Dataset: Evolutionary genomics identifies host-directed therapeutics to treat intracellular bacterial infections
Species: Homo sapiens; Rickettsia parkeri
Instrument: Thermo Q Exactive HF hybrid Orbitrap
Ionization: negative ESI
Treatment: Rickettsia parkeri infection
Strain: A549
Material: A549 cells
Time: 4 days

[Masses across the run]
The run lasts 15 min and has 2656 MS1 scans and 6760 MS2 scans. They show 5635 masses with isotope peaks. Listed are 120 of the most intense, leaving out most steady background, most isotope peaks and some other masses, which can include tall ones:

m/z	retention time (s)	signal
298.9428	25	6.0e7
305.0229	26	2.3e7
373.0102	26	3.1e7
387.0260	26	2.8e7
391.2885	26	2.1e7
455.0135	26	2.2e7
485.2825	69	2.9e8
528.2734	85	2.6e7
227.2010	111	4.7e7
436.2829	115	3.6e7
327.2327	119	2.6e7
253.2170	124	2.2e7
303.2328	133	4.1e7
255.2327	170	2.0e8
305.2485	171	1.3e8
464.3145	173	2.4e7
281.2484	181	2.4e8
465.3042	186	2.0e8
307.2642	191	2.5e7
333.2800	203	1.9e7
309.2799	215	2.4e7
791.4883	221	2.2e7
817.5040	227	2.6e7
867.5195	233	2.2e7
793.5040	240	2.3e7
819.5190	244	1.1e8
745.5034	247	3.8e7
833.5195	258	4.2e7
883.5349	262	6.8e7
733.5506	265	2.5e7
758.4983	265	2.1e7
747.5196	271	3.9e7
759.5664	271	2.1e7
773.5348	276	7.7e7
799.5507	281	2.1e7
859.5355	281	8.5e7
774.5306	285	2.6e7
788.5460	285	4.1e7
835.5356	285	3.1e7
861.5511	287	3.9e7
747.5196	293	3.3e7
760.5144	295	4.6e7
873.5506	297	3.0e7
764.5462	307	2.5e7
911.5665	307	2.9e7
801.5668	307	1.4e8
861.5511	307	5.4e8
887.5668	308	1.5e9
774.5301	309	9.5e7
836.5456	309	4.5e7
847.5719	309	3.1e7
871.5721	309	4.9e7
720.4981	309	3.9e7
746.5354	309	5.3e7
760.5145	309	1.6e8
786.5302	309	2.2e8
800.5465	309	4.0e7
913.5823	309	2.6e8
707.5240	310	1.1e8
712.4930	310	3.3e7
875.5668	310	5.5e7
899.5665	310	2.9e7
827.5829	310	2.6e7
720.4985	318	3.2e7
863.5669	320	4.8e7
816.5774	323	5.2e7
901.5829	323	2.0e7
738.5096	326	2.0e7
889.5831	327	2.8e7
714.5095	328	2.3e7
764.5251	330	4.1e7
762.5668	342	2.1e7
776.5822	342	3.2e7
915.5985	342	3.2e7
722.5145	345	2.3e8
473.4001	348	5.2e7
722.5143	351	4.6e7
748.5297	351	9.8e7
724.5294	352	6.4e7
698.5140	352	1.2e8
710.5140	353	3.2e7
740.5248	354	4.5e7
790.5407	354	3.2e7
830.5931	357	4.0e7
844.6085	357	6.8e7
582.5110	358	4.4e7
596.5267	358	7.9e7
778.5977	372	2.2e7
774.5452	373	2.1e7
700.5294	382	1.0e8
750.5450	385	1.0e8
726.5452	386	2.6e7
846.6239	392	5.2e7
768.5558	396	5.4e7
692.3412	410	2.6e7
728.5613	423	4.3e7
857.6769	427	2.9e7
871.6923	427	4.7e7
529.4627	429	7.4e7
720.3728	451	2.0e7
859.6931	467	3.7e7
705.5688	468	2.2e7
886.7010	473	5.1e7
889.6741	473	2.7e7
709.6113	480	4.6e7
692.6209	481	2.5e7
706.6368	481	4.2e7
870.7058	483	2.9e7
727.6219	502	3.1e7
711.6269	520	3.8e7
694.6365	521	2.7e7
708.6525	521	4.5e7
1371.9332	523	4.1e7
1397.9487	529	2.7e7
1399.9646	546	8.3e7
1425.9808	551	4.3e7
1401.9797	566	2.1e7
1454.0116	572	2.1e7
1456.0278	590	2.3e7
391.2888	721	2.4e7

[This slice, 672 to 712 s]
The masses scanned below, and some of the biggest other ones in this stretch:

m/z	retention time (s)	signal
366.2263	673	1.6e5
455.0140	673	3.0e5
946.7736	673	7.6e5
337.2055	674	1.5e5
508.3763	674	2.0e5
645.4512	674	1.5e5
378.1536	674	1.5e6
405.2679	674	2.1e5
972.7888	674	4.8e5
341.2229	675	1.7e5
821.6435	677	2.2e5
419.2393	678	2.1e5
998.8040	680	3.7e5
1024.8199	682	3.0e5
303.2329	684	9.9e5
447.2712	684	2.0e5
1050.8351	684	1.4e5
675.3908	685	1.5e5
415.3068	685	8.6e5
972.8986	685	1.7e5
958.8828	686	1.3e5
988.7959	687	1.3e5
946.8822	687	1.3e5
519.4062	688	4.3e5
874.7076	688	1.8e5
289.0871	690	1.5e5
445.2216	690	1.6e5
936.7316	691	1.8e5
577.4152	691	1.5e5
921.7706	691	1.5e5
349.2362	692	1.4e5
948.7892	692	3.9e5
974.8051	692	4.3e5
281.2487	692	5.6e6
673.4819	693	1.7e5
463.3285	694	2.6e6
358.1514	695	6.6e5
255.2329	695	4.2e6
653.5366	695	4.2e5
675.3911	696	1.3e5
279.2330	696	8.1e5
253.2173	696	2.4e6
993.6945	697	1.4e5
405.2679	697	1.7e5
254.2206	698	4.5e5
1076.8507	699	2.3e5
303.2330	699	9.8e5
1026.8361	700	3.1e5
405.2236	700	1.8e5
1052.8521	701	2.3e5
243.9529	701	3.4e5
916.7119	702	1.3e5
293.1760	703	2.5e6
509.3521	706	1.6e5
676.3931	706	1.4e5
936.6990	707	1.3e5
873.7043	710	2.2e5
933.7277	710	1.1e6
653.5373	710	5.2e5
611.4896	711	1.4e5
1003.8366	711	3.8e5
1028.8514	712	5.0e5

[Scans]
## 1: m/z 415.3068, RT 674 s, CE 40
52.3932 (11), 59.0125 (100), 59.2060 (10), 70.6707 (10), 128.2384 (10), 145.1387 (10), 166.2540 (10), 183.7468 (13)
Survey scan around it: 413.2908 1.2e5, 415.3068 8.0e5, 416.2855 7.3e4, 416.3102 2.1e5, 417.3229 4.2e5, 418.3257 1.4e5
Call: Best ion formula, uncertain: C23H43O6-. A better scan would help confirm this.

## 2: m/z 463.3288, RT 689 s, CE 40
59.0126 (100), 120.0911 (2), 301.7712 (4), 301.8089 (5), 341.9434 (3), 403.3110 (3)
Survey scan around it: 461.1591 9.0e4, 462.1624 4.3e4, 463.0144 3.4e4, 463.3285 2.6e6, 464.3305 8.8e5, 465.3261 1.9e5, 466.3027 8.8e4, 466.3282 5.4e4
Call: Best ion formula, uncertain: C24H47O8-. A better scan would help confirm this.

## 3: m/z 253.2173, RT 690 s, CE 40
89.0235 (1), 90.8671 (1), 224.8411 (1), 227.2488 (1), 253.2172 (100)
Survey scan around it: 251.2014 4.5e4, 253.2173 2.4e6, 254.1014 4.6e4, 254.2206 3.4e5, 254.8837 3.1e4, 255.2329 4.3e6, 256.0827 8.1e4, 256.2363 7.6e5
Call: Best ion formula, uncertain: C16H29O2-.

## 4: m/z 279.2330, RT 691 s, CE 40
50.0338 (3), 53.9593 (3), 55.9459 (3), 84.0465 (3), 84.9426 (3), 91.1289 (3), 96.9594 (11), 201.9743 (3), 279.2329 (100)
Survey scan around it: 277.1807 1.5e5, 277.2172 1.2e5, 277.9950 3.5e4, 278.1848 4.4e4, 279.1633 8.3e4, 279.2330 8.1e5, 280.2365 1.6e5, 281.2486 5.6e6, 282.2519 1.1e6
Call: Best ion formula, uncertain: C18H31O2-.

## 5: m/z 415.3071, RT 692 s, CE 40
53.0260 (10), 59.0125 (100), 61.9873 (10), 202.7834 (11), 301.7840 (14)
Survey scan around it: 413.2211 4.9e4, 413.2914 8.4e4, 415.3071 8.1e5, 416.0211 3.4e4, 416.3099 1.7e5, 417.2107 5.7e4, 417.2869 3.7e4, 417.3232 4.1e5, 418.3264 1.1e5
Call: Best ion formula, uncertain: C23H43O6-. A better scan would help confirm this.

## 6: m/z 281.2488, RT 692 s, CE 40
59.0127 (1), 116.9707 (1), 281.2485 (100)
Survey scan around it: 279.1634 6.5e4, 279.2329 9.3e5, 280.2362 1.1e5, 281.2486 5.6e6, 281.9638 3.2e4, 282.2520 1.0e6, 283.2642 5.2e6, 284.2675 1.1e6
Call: Best ion formula, uncertain: C18H33O2-. A better scan would help confirm this.

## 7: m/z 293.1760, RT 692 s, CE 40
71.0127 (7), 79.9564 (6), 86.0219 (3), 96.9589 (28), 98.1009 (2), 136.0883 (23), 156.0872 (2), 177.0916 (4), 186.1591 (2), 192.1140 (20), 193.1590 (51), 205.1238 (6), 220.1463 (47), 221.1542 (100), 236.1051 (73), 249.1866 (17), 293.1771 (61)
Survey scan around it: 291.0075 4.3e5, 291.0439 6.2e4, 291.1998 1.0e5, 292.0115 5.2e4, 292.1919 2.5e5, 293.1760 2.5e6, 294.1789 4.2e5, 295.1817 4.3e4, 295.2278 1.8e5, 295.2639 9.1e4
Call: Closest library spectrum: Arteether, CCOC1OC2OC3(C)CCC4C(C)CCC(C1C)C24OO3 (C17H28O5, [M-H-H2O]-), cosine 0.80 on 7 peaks; too weak to name it. Ranked ion formulas (unconfirmed): C17H25O4-, score 0.91. Assuming C17H25O4-: assigned product ions: 249.1866 C16H25O2-, 221.1542 C14H21O2-, 205.1238 C13H17O2-, 193.1590 C13H21O-.

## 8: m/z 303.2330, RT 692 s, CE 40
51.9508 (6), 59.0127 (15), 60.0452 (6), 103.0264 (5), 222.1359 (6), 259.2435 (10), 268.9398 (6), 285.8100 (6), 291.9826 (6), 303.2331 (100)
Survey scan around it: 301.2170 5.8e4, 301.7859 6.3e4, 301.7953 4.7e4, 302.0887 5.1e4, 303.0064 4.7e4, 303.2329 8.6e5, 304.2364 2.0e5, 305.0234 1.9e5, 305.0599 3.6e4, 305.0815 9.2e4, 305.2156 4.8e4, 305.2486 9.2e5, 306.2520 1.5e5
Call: Best ion formula, uncertain: C20H31O2-. A better scan would help confirm this.

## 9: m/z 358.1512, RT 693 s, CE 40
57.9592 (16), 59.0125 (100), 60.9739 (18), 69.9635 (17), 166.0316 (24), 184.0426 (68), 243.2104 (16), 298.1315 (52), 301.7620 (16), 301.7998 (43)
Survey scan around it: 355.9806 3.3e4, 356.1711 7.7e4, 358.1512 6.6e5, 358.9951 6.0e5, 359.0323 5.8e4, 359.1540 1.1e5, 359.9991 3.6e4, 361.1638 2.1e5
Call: Best ion formula, uncertain: C16H24NO8-. Much of the strong signal is not assigned to this ion.

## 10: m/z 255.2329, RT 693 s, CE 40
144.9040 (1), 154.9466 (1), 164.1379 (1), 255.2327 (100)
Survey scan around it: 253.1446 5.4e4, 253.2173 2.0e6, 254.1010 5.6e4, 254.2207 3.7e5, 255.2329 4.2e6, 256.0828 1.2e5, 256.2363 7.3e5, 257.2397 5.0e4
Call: Best ion formula, uncertain: C16H31O2-.

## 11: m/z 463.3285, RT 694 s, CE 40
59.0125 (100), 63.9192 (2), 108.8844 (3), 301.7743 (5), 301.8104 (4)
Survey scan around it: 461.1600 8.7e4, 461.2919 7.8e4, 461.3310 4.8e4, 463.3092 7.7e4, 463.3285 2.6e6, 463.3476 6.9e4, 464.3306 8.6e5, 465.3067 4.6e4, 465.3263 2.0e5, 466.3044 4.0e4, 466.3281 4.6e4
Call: Best ion formula, uncertain: C24H47O8-. A better scan would help confirm this.

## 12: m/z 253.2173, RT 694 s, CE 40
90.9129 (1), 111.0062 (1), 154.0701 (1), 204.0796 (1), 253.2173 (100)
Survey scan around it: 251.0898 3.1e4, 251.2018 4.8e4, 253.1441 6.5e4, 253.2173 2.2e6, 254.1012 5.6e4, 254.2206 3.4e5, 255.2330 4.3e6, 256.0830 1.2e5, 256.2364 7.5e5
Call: Best ion formula, uncertain: C16H29O2-.

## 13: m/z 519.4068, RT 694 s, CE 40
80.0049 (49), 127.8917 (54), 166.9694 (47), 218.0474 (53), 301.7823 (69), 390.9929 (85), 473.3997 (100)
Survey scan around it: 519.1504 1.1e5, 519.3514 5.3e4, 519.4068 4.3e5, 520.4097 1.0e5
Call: Best ion formula, uncertain: C32H55O5-. A better scan would help confirm this. Much of the strong signal is not assigned to this ion.

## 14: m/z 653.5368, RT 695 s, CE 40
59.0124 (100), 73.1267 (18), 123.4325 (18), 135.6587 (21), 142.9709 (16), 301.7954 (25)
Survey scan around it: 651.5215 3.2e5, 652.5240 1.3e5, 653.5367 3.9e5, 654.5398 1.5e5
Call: Best ion formula, uncertain: C39H73O7-. A better scan would help confirm this.

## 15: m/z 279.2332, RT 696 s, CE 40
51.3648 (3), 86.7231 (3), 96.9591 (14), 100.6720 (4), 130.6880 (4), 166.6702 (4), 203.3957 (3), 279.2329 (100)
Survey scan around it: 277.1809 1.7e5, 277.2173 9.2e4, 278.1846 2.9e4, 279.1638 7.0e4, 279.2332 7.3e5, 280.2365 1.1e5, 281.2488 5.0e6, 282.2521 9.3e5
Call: Best ion formula, uncertain: C18H31O2-. A better scan would help confirm this.

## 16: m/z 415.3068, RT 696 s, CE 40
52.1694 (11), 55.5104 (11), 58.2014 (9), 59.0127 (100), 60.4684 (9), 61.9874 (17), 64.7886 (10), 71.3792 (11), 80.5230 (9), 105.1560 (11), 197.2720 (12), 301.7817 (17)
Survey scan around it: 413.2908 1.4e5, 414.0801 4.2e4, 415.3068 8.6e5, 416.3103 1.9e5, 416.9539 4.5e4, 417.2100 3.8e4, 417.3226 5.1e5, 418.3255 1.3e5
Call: Best ion formula, uncertain: C23H43O6-. A better scan would help confirm this.

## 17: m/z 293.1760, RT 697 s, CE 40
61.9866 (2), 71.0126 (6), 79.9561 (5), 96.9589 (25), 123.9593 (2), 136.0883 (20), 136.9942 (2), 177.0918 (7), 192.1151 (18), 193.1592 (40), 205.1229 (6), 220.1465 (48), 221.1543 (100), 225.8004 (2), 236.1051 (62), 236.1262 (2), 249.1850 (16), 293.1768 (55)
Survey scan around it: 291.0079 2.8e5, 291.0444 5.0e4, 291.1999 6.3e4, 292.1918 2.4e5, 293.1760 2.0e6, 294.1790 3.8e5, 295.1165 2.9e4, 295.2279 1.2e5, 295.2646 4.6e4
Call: Fragment formulas: 249.1850 C16H25O2-, 221.1543 C14H21O2-, 193.1592 C13H21O-. Formula only (level 4): ion C17H25O4-; adduct uncertain.

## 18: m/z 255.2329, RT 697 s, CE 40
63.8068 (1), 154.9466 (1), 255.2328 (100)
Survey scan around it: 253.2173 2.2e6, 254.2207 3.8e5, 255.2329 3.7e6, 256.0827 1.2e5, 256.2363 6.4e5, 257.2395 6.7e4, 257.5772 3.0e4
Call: Best ion formula, uncertain: C16H31O2-. A better scan would help confirm this.

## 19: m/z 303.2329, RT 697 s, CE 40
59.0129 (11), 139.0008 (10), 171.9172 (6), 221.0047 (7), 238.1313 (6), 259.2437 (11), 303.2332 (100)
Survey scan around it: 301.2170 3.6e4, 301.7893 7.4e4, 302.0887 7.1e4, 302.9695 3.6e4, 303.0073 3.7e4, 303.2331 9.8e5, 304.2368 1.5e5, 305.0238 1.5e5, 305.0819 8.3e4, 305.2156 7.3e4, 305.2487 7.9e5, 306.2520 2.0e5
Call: Likely formula C20H32O2 ([M-H]-, ion C20H31O2-).

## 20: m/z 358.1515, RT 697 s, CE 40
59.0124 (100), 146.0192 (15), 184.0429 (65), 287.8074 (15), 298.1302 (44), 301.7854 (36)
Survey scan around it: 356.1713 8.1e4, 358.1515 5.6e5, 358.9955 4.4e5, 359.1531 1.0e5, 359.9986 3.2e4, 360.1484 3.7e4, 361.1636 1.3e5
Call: Best ion formula, uncertain: C16H24NO8-.

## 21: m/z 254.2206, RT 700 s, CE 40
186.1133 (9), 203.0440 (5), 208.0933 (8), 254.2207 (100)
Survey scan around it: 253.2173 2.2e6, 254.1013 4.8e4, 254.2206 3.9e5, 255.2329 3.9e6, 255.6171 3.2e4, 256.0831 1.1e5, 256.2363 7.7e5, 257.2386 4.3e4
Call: Best ion formula, uncertain: C16H29O2-. What was isolated is the M+1 isotope of that ion.

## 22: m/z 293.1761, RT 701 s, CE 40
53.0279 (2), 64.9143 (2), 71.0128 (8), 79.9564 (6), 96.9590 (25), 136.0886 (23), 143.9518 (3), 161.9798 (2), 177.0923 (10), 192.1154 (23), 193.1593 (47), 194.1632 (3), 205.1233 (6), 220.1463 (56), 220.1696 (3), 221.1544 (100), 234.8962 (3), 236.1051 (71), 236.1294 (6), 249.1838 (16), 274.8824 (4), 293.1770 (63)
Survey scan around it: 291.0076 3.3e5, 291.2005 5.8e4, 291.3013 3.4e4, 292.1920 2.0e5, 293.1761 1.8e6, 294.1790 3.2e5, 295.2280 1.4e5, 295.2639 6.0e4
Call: Assigned ions: 221.1544 C14H21O2-, 193.1593 C13H21O-, 177.0923 C11H13O2-, 71.0128 C3H3O2-. Formula only (level 4): ion C17H25O4-; adduct uncertain.

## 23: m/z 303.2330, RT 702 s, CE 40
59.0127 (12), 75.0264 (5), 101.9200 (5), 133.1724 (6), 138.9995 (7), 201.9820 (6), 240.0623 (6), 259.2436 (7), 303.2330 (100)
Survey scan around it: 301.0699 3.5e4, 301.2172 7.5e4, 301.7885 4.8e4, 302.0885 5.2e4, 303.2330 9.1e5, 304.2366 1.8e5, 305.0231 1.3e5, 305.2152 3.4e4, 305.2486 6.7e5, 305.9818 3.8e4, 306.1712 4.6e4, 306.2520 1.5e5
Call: Best ion formula, uncertain: C20H31O2-.

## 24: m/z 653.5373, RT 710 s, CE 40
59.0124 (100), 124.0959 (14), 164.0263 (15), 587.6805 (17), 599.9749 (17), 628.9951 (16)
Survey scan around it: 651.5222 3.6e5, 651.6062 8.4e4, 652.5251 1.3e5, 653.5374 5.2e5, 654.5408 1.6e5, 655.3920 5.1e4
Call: Best ion formula, uncertain: C39H73O7-. A better scan would help confirm this.

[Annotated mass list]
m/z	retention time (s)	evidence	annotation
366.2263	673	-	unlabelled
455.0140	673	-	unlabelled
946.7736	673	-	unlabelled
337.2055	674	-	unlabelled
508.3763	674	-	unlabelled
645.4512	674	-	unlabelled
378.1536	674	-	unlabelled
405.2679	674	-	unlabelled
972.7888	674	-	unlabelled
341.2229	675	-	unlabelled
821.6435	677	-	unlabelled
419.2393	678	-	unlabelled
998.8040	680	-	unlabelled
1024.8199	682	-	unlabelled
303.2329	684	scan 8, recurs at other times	tentatively C20H31O2- (perhaps background, or a peak's tail)
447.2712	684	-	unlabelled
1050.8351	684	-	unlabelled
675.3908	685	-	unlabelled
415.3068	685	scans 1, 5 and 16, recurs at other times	tentatively C23H43O6- (perhaps background, or a peak's tail)
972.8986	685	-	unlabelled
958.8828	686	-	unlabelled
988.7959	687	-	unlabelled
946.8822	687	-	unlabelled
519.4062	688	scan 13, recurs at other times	tentatively C32H55O5- (the spectrum may be mixed) (perhaps background, or a peak's tail)
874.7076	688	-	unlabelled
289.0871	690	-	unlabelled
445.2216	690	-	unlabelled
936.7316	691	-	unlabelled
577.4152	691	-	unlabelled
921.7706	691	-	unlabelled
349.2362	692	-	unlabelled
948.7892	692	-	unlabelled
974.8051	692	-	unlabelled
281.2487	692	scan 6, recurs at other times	tentatively C18H33O2- (perhaps background, or a peak's tail)
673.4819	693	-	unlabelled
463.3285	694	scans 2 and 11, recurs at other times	tentatively C24H47O8- (perhaps background, or a peak's tail)
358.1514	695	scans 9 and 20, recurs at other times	tentatively C16H24NO8- (the spectrum may be mixed) (perhaps background, or a peak's tail)
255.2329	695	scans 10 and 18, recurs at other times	tentatively C16H31O2- (perhaps background, or a peak's tail)
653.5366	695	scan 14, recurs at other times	tentatively C39H73O7- (perhaps background, or a peak's tail)
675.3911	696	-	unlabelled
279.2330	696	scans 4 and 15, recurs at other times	tentatively C18H31O2- (perhaps background, or a peak's tail)
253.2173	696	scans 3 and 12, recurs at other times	tentatively C16H29O2- (perhaps background, or a peak's tail)
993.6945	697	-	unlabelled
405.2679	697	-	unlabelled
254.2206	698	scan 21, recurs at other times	perhaps an isotope peak of C16H29O2- (perhaps background, or a peak's tail)
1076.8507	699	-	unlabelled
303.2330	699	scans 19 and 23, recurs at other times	probably C20H32O2 [M-H]- (perhaps background, or a peak's tail)
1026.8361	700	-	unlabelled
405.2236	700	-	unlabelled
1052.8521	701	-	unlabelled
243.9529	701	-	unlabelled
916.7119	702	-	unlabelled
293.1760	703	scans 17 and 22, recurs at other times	C17H25O4- (perhaps background, or a peak's tail)
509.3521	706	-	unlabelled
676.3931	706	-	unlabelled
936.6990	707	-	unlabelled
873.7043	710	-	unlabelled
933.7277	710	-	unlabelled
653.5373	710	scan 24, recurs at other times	tentatively C39H73O7- (perhaps background, or a peak's tail)
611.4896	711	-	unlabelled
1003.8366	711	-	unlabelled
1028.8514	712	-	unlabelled